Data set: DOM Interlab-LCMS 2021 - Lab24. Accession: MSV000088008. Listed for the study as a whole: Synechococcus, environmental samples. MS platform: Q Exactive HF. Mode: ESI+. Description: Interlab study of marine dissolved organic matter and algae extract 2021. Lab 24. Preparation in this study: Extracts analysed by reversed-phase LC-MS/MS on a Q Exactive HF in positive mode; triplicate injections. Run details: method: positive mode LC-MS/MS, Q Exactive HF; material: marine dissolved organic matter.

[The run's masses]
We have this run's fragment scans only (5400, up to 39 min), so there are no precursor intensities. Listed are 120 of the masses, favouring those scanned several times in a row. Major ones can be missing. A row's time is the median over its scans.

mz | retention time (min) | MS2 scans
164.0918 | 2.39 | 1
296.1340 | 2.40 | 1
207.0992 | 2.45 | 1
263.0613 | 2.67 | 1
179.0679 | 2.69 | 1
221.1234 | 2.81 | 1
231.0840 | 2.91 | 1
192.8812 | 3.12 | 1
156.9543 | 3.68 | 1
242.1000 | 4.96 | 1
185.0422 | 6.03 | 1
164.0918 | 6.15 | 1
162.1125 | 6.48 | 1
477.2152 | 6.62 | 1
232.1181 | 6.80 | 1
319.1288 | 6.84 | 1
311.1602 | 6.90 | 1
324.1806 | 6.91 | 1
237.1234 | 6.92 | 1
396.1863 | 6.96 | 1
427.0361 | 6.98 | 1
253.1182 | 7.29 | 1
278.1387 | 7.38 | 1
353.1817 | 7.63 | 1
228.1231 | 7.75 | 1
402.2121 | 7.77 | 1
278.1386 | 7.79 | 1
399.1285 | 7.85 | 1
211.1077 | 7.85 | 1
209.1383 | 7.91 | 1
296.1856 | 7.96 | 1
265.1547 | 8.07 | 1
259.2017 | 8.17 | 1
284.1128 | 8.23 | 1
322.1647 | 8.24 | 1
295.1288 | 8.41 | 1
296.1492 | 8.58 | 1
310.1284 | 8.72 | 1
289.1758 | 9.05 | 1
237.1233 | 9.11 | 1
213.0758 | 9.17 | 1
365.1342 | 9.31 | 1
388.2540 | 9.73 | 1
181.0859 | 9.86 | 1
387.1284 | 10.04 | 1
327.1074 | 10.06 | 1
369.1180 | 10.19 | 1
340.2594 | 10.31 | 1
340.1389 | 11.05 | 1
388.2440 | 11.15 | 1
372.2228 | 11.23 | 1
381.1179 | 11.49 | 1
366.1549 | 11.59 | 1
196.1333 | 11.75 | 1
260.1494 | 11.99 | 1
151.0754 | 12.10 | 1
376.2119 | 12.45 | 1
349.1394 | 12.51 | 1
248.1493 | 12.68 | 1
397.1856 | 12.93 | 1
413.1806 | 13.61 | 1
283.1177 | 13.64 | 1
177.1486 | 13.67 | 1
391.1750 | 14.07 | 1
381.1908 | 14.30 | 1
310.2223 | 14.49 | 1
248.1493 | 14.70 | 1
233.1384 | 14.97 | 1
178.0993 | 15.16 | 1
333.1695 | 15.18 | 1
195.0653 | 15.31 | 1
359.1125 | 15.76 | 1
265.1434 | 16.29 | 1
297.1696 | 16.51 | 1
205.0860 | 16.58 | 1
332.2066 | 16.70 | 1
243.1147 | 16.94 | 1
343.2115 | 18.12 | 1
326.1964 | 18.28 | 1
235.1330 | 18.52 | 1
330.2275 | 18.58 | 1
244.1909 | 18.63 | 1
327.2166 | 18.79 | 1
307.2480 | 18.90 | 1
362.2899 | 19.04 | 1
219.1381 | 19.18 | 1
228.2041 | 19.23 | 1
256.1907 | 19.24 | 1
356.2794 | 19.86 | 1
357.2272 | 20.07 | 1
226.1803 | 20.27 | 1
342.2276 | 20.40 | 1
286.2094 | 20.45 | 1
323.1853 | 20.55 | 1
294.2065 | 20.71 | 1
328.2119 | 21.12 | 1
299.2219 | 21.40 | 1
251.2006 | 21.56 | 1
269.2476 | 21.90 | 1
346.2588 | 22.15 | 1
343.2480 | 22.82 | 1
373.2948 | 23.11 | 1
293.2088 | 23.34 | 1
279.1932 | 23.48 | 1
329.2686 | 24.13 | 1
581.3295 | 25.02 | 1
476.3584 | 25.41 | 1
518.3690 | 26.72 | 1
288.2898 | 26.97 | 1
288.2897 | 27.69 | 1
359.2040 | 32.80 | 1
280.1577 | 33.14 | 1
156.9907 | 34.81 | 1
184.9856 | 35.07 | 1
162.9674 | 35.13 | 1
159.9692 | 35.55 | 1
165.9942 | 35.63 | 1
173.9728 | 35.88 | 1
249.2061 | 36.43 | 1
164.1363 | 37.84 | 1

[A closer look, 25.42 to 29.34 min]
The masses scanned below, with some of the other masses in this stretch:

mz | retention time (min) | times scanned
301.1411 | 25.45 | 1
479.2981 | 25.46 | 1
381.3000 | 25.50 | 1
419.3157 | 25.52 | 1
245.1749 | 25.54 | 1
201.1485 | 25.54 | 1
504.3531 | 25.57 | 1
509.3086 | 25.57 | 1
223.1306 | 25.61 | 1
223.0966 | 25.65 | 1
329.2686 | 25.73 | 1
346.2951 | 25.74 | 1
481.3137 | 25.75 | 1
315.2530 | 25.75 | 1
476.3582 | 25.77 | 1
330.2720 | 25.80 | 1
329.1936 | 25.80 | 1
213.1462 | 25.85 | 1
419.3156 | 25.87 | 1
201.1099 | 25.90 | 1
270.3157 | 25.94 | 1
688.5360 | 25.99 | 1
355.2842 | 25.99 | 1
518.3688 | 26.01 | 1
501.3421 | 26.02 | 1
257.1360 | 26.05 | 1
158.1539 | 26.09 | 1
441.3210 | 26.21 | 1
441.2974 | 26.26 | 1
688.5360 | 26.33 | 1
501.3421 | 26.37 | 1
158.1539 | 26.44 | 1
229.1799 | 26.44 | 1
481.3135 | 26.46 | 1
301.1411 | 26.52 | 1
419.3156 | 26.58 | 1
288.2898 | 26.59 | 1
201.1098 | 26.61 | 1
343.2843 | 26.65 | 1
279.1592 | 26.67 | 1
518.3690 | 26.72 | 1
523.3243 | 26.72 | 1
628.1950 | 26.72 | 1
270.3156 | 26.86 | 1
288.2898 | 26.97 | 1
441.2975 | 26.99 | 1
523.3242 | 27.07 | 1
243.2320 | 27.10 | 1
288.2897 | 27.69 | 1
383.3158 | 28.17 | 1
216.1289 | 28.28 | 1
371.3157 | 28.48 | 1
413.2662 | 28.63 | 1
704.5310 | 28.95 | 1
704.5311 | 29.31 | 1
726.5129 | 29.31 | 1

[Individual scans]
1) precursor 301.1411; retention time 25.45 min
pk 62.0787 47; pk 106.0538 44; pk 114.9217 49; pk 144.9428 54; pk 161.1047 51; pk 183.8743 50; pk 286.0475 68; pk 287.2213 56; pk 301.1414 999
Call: Composition C16H22NaO4+; not identified further. This ion alone may not settle the call.

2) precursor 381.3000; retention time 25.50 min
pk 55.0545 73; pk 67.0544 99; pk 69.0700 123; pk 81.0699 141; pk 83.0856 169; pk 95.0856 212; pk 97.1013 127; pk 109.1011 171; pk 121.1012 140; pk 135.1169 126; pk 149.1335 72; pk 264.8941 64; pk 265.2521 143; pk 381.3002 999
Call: Tentative composition C23H41O4+.
Assigned peaks:
55.0545 C4H7+
67.0544 C5H7+
69.0700 C5H9+
81.0699 C6H9+
83.0856 C6H11+
95.0856 C7H11+
97.1013 C7H13+
109.1011 C8H13+
121.1012 C9H13+
135.1169 C10H15+
149.1335 C11H17+
265.2521 C18H33O+ loss of C5H8O3
381.3002 C23H41O4+ precursor

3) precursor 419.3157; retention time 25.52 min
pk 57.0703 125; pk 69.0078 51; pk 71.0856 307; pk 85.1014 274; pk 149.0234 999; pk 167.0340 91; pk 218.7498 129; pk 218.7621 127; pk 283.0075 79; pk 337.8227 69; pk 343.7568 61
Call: Tentative formulas, best first: C26H43O4+, score 0.77. Top candidate: [M+H]+ of C26H42O4. Under C26H43O4+: peaks explained: 167.0340 C8H7O4+, 149.0234 C8H5O3+, 85.1014 C6H13+, 71.0856 C5H11+, 57.0703 C4H9+.

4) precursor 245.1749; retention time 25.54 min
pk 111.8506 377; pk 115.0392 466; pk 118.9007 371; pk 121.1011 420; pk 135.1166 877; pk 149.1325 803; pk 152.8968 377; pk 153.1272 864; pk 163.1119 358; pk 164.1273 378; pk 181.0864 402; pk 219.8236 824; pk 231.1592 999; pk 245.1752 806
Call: Tentative composition C13H25O4+. Estimated probability 0.56.
Assigned peaks:
115.0392 C5H7O3+ loss of C8H18O
121.1011 C9H13+
135.1166 C10H15+
149.1325 C11H17+
153.1272 C10H17O+ loss of C3H8O3
163.1119 C11H15O+
231.1592 C12H23O4+ loss of CH2
245.1752 C13H25O4+ precursor
Candidates for C13H24O4 [M+H]+, with the chance of each:
ethyl 5-formyloxydecanoate, CCCCCC(CCCC(=O)OCC)OC=O: 0.12
not listed: 0.88

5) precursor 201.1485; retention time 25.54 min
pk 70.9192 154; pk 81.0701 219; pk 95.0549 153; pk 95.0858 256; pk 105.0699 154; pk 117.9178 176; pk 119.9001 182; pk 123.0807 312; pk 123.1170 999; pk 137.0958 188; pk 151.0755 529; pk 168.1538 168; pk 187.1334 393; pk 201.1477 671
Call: Tentative composition C11H21O3+. Estimated probability 0.68.
Assigned peaks:
81.0701 C6H9+ loss of C5H12O3
95.0858 C7H11+ loss of C4H10O3
105.0699 C8H9+
123.0807 C8H11O+
123.1170 C9H15+ loss of C2H6O3
137.0958 C9H13O+
187.1334 C10H19O3+ loss of CH2
201.1477 C11H21O3+ precursor

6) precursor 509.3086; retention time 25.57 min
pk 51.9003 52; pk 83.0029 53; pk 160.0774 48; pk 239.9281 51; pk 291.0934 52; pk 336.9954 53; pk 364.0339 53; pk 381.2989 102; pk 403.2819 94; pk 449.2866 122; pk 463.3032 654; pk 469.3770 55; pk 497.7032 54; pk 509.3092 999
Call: Tentative composition C26H46NaO8+. This ion alone may not settle the call. Estimated probability 0.79.
Assigned peaks:
381.2989 C21H42NaO4+ loss of C5H4O4
403.2819 C23H40NaO4+ loss of C3H6O4
449.2866 C24H42NaO6+ loss of C2H4O2
463.3032 C25H44NaO6+ loss of CH2O2
509.3092 C26H46NaO8+ precursor

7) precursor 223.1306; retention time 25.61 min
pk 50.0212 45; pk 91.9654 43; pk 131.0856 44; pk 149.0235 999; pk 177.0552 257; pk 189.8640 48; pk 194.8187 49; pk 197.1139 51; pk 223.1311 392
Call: Composition C11H20NaO3+; not identified further. This ion alone may not settle the call. Some main peaks are unassigned, so the spectrum may be mixed.

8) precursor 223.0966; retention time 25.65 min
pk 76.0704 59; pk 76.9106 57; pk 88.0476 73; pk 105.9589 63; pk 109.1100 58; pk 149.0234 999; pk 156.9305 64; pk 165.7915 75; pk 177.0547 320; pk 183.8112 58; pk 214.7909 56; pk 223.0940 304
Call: [M+H]+ of C12H14O4; best candidate, uncertain: Diethyl phthalate, CCOC(=O)c1ccccc1C(=O)OCC. Estimated probability 0.56.
Assigned peaks:
149.0234 C8H5O3+ loss of C4H10O
177.0547 C10H9O3+ loss of C2H6O
223.0940 C12H15O4+ precursor
Candidates for C12H14O4 [M+H]+, with the chance of each:
Diethyl phthalate, CCOC(=O)c1ccccc1C(=O)OCC: 0.56
Monobutyl phthalate, CCCCOC(=O)c1ccccc1C(=O)O: 0.03
not listed: 0.41

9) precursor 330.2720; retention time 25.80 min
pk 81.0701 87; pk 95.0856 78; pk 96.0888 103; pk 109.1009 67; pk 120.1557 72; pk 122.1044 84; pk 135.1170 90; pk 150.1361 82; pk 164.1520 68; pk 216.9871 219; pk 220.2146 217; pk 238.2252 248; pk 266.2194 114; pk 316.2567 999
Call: Composition C19H37O4+; not identified further. The selected precursor is its M+1 isotope peak.

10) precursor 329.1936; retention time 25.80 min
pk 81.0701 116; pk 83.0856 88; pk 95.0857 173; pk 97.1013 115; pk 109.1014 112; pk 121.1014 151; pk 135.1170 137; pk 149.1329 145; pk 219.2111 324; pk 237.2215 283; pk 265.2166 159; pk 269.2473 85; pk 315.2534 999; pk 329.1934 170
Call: Low-mass fragments fit 149.1329 C11H17+, 135.1170 C10H15+, 121.1014 C9H13+, 109.1014 C8H13+, 97.1013 C7H13+, 95.0857 C7H11+, 83.0856 C6H11+, 81.0701 C6H9+.

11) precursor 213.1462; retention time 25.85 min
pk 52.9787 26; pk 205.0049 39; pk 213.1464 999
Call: Composition C10H22NaO3+; not identified further. This ion alone may not settle the call.

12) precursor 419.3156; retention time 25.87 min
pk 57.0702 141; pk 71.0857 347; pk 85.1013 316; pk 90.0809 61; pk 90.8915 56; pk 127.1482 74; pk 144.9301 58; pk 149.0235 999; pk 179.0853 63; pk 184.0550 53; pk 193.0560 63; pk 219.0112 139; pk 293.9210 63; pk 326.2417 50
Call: Tentative formulas, best first: C26H43O4+, score 0.82. Under C26H43O4+: peaks explained: 179.0853 C14H11+, 149.0235 C8H5O3+, 127.1482 C9H19+, 85.1013 C6H13+, 71.0857 C5H11+, 57.0702 C4H9+.

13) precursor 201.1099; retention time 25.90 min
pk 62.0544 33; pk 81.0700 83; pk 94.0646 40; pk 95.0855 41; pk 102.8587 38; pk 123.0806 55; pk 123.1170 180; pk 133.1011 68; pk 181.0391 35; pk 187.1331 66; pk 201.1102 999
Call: Tentative composition C8H18NaO4+. The call may need more than this one scan.

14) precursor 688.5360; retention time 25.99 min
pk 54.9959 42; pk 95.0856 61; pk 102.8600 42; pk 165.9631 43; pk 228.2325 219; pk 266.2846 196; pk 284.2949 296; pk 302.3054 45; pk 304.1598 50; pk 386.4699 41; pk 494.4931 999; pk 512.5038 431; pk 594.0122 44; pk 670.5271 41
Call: [M+H]+ of C38H73NO9; probably alpha-glucuronyl ceramide, CCCCCCCCCCCCCCCC(O)C(COC1OC(C(=O)O)C(O)C(O)C1O)NC(=O)CCCCCCCCCCCCC or a near isomer. Estimated probability 0.73. Likely class: Sphingolipids.
Assigned peaks:
95.0856 C7H11+
228.2325 C14H30NO+
266.2846 C18H36N+
284.2949 C18H38NO+
302.3054 C18H40NO2+
494.4931 C32H64NO2+ loss of C6H10O7
512.5038 C32H66NO3+ loss of C6H8O6
670.5271 C38H72NO8+ loss of H2O

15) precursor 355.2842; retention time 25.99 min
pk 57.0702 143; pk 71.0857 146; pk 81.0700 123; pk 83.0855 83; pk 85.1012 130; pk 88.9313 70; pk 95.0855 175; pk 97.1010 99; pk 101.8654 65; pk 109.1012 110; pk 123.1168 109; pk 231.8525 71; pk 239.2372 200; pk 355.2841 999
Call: Composition C21H39O4+; not identified further. Estimated probability 1.00.
Assigned peaks:
57.0702 C4H9+
71.0857 C5H11+
81.0700 C6H9+
83.0855 C6H11+
85.1012 C6H13+
95.0855 C7H11+
97.1010 C7H13+
109.1012 C8H13+
123.1168 C9H15+
239.2372 C16H31O+ loss of C5H8O3
355.2841 C21H39O4+ precursor

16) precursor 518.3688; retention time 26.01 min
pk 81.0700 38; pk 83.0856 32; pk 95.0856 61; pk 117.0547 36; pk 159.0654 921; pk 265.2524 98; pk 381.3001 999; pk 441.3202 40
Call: Tentatively 2,3-diacetyloxypropyl 9-acetyloxyoctadecanoate, CCCCCCCCCC(CCCCCCCC(=O)OCC(COC(C)=O)OC(C)=O)OC(C)=O or a related isomer (C27H48O8, [M+NH4]+). Estimated probability 0.52.
Assigned peaks:
95.0856 C7H11+
159.0654 C7H11O4+
265.2524 C18H33O+
381.3001 C23H41O4+ loss of C4H11NO4
441.3202 C25H45O6+ loss of C2H7NO2

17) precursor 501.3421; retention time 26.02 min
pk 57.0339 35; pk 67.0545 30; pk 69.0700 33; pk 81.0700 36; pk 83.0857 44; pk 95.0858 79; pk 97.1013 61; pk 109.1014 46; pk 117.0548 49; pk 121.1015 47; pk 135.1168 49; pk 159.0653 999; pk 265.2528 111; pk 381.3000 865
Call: Comes out with scan 16, and the two masses fit one molecule, C27H48O8, as [M+NH4]+ there and [M+H]+ here. That would make the ion C27H49O8+.
Assigned peaks:
83.0857 C6H11+
95.0858 C7H11+
97.1013 C7H13+
109.1014 C8H13+
117.0548 C5H9O3+
121.1015 C9H13+
135.1168 C10H15+
159.0653 C7H11O4+
265.2528 C18H33O+
381.3000 C23H41O4+ loss of C4H8O4

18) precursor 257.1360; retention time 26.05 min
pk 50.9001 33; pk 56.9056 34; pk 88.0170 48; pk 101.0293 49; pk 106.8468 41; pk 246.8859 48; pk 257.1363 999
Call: Tentative composition C11H22NaO5+. This scan alone may not settle the call.

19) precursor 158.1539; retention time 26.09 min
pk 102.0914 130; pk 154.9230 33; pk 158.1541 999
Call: Likely formula C9H19NO ([M+H]+, ion C9H20NO+). This scan alone may not settle the call. Estimated probability 0.87.
Assigned peaks:
102.0914 C5H12NO+ loss of C4H8
158.1541 C9H20NO+ precursor

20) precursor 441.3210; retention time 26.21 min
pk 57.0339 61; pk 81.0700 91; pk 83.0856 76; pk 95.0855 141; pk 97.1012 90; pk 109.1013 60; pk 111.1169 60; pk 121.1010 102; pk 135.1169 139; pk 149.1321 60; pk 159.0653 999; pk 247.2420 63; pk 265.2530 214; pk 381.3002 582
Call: Likely formula C25H44O6 ([M+H]+, ion C25H45O6+). Estimated probability 0.95. Likely class: Glycerolipids.
Assigned peaks:
57.0339 C3H5O+
81.0700 C6H9+
83.0856 C6H11+
95.0855 C7H11+
97.1012 C7H13+
109.1013 C8H13+
111.1169 C8H15+
121.1010 C9H13+
135.1169 C10H15+
149.1321 C11H17+
159.0653 C7H11O4+
247.2420 C18H31+ loss of C7H14O6
265.2530 C18H33O+ loss of C7H12O5
381.3002 C23H41O4+ loss of C2H4O2

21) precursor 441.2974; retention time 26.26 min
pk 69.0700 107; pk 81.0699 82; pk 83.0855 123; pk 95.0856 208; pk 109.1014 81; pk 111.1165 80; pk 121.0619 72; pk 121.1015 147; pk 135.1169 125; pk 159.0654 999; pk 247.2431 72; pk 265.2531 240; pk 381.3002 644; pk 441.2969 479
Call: Tentatively Diisononyl phthalate, CC(C)CCCCCCOC(=O)c1ccccc1C(=O)OCCCCCCC(C)C or a related isomer (C26H42O4, [M+Na]+). This ion alone may not settle the call. Estimated probability 0.52.
Assigned peaks:
69.0700 C5H9+
81.0699 C6H9+
83.0855 C6H11+
95.0856 C7H11+
109.1014 C8H13+
111.1165 C8H15+
121.0619 C6H10NaO+
121.1015 C9H13+
135.1169 C10H15+
159.0654 C7H11O4+
247.2431 C18H31+ loss of C8H11NaO4
265.2531 C18H33O+ loss of C8H9NaO3
381.3002 C23H41O4+ loss of C3HNa
441.2969 C26H42NaO4+ precursor

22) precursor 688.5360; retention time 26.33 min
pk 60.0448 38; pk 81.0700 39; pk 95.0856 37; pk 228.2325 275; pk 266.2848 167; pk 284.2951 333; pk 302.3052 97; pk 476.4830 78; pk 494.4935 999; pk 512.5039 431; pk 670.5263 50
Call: [M+H]+ of C38H73NO9; probably alpha-glucuronyl ceramide, CCCCCCCCCCCCCCCC(O)C(COC1OC(C(=O)O)C(O)C(O)C1O)NC(=O)CCCCCCCCCCCCC or a near isomer. Estimated probability 0.74. Likely class: Sphingolipids.
Assigned peaks:
228.2325 C14H30NO+
266.2848 C18H36N+
284.2951 C18H38NO+
302.3052 C18H40NO2+
476.4830 C32H62NO+
494.4935 C32H64NO2+ loss of C6H10O7
512.5039 C32H66NO3+ loss of C6H8O6
670.5263 C38H72NO8+ loss of H2O

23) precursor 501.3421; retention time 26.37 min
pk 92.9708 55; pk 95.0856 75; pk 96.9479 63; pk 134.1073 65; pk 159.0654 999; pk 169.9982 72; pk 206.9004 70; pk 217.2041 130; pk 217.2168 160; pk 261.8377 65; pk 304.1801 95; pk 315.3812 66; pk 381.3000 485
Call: Tentatively 2,3-diacetyloxypropyl 10-acetyloxyoctadecanoate, CCCCCCCCC(CCCCCCCCC(=O)OCC(COC(C)=O)OC(C)=O)OC(C)=O or a related isomer (C27H48O8, [M+H]+). This scan alone may not settle the call. Estimated probability 0.50.
Assigned peaks:
95.0856 C7H11+
159.0654 C7H11O4+
217.2168 C13H29O2+
381.3000 C23H41O4+ loss of C4H8O4

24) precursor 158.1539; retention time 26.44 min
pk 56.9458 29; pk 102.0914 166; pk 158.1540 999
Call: Likely formula C9H19NO ([M+H]+, ion C9H20NO+). This scan alone may not settle the call. Estimated probability 0.84.
Assigned peaks:
102.0914 C5H12NO+ loss of C4H8
158.1540 C9H20NO+ precursor

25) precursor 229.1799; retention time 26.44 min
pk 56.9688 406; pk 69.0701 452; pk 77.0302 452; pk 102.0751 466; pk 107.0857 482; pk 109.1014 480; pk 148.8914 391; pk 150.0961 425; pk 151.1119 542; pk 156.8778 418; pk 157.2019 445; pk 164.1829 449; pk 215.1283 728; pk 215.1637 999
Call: Tentative composition C13H25O3+.

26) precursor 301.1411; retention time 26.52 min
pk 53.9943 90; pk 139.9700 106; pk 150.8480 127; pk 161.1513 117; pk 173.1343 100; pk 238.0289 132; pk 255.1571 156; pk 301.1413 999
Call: Composition C16H22NaO4+; not identified further. This ion alone may not settle the call.

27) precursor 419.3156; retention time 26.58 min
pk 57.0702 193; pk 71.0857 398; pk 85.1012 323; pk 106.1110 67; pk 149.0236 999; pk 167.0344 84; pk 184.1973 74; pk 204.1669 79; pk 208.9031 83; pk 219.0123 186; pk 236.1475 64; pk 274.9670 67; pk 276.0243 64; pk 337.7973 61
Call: Tentative formulas, best first: C26H43O4+, score 0.87. Top candidate: [M+H]+ of C26H42O4. Under C26H43O4+: assigned ions: 167.0344 C8H7O4+, 149.0236 C8H5O3+, 85.1012 C6H13+, 71.0857 C5H11+, 57.0702 C4H9+.

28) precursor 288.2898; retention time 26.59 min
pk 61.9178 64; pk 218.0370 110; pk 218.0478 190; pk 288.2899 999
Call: Tentative composition C17H38NO2+. This scan alone may not settle the call.

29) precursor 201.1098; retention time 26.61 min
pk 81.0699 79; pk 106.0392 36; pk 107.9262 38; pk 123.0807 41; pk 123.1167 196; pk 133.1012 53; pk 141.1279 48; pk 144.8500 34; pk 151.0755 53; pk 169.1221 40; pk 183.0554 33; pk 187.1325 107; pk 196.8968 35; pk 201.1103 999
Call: Tentative composition C8H18NaO4+. The call may need more than this one scan.

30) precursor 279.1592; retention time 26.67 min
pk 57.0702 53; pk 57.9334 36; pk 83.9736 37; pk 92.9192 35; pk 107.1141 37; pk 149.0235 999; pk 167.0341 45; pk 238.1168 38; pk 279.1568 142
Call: Tentatively MEHP, CCCCC(CC)COC(=O)c1ccccc1C(=O)O or a related isomer (C16H22O4, [M+H]+). Estimated probability 0.65.
Assigned peaks:
57.0702 C4H9+
149.0235 C8H5O3+ loss of C8H18O
167.0341 C8H7O4+ loss of C8H16
279.1568 C16H23O4+ precursor
Candidates for C16H22O4 [M+H]+, with the chance of each:
MEHP, CCCCC(CC)COC(=O)c1ccccc1C(=O)O: 0.32
Octyl hydrogen phthalate, CCCCCCCCOC(=O)c1ccccc1C(=O)O: 0.04
not listed: 0.64

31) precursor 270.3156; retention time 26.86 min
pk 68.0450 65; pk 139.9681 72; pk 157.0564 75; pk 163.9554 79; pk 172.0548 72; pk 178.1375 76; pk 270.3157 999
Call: Tentative composition C18H40N+.

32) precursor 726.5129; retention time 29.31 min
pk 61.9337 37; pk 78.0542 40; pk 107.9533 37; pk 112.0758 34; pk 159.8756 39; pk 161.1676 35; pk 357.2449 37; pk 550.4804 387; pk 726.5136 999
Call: Tentatively Alpha-Galactouronosylceramide II, CCCCCCCCCCCCCCCC(O)C(COC1OC(C(=O)O)C(O)C(O)C1O)NC(=O)C(O)CCCCCCCCCCCC or a related isomer (C38H73NO10, [M+Na]+). This ion alone may not settle the call. Estimated probability 0.64.
Assigned peaks:
78.0542 C2H8NO2+
112.0758 C6H10NO+
550.4804 C32H65NNaO4+ loss of C6H8O6
726.5136 C38H73NNaO10+ precursor

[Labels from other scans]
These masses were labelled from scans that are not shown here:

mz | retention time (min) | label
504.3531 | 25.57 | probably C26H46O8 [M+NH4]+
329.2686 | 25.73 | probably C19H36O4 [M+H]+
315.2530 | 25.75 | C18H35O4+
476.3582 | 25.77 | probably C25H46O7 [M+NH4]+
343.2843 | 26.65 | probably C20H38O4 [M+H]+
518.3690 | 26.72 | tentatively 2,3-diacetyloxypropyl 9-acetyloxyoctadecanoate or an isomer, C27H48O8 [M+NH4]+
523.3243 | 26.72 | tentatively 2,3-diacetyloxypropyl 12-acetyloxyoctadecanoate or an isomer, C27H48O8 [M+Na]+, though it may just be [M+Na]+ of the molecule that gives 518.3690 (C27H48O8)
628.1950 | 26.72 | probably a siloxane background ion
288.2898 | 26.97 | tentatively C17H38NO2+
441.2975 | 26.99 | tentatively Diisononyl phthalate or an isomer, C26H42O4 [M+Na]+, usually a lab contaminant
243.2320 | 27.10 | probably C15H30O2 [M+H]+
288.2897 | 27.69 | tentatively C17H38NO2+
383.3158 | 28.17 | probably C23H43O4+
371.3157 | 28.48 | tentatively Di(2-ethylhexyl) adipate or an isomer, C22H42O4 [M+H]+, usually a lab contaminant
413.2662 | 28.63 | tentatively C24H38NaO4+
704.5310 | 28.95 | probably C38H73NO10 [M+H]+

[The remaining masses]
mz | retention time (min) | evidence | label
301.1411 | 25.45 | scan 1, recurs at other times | probably C16H22NaO4+ (perhaps background, or a peak's tail)
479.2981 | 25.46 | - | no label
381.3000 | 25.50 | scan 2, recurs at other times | tentatively C23H41O4+ (perhaps background, or a peak's tail)
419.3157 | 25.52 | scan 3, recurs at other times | no label (perhaps background, or a peak's tail)
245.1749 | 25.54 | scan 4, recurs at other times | tentatively C13H25O4+ (perhaps background, or a peak's tail)
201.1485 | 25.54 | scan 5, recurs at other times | tentatively C11H21O3+ (perhaps background, or a peak's tail)
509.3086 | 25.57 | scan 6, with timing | probably [M+Na]+ of the molecule that gives 504.3531 (C26H46O8)
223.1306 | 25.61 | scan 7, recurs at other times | probably C11H20NaO3+ (the spectrum may be mixed) (perhaps background, or a peak's tail)
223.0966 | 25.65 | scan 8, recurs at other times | tentatively Diethyl phthalate, C12H14O4 [M+H]+, usually a lab contaminant (perhaps background, or a peak's tail)
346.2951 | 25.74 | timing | probably [M+NH4]+ of the molecule that gives 329.2686 (C19H36O4)
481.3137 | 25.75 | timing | probably [M+Na]+ of the molecule that gives 476.3582 (C25H46O7)
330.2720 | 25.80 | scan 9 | perhaps an isotope peak of C19H37O4+
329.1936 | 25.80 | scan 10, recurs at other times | no label (perhaps background, or a peak's tail)
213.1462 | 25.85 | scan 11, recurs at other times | probably C10H22NaO3+ (perhaps background, or a peak's tail)
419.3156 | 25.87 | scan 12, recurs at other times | no label (perhaps background, or a peak's tail)
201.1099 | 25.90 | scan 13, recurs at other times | tentatively C8H18NaO4+ (perhaps background, or a peak's tail)
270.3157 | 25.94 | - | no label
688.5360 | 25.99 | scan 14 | likely alpha-glucuronyl ceramide or an isomer, C38H73NO9 [M+H]+
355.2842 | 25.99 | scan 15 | C21H39O4+
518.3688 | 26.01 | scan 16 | tentatively 2,3-diacetyloxypropyl 9-acetyloxyoctadecanoate or an isomer, C27H48O8 [M+NH4]+
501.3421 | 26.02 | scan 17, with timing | probably [M+H]+ of the molecule that gives 518.3688 (C27H48O8)
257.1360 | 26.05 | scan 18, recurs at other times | tentatively C11H22NaO5+ (perhaps background, or a peak's tail)
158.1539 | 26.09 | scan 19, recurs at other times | probably C9H19NO [M+H]+ (perhaps background, or a peak's tail)
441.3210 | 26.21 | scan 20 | probably C25H44O6 [M+H]+
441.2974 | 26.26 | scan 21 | tentatively Diisononyl phthalate or an isomer, C26H42O4 [M+Na]+, usually a lab contaminant
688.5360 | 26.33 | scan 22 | likely alpha-glucuronyl ceramide or an isomer, C38H73NO9 [M+H]+
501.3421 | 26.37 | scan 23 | tentatively 2,3-diacetyloxypropyl 10-acetyloxyoctadecanoate or an isomer, C27H48O8 [M+H]+
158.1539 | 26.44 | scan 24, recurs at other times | probably C9H19NO [M+H]+ (perhaps background, or a peak's tail)
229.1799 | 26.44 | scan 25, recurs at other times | tentatively C13H25O3+ (perhaps background, or a peak's tail)
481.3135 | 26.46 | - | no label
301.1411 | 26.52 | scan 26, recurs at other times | probably C16H22NaO4+ (perhaps background, or a peak's tail)
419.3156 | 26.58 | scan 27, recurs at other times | no label (perhaps background, or a peak's tail)
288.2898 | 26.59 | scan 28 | tentatively C17H38NO2+
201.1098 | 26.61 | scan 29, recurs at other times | tentatively C8H18NaO4+ (perhaps background, or a peak's tail)
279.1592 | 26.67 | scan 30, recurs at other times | tentatively MEHP or an isomer, C16H22O4 [M+H]+, usually a lab contaminant (perhaps background, or a peak's tail)
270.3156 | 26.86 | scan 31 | tentatively C18H40N+
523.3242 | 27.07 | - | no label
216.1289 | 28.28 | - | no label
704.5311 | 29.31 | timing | probably [M+H]+ of the molecule that gives 726.5129 (tentatively Alpha-Galactouronosylceramide II or an isomer)
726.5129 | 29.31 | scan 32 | tentatively Alpha-Galactouronosylceramide II or an isomer, C38H73NO10 [M+Na]+

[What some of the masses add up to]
- At 25.57 min, 2 masses probably come from one molecule, C26H46O8: 504.3531 [M+NH4]+ and 509.3086 [M+Na]+.
- At 25.73 min, 2 masses probably come from one molecule, C19H36O4: 329.2686 [M+H]+ and 346.2951 [M+NH4]+.
- At 25.77 min, 2 masses probably come from one molecule, C25H46O7: 476.3582 [M+NH4]+ and 481.3137 [M+Na]+.
- At 26.01 min, 2 masses probably come from one molecule, tentatively 2,3-diacetyloxypropyl 9-acetyloxyoctadecanoate or an isomer (C27H48O8): 518.3688 [M+NH4]+ and 501.3421 [M+H]+.
- At 29.31 min, 2 masses probably come from one molecule, tentatively Alpha-Galactouronosylceramide II or an isomer (C38H73NO10): 726.5129 [M+Na]+ and 704.5311 [M+H]+.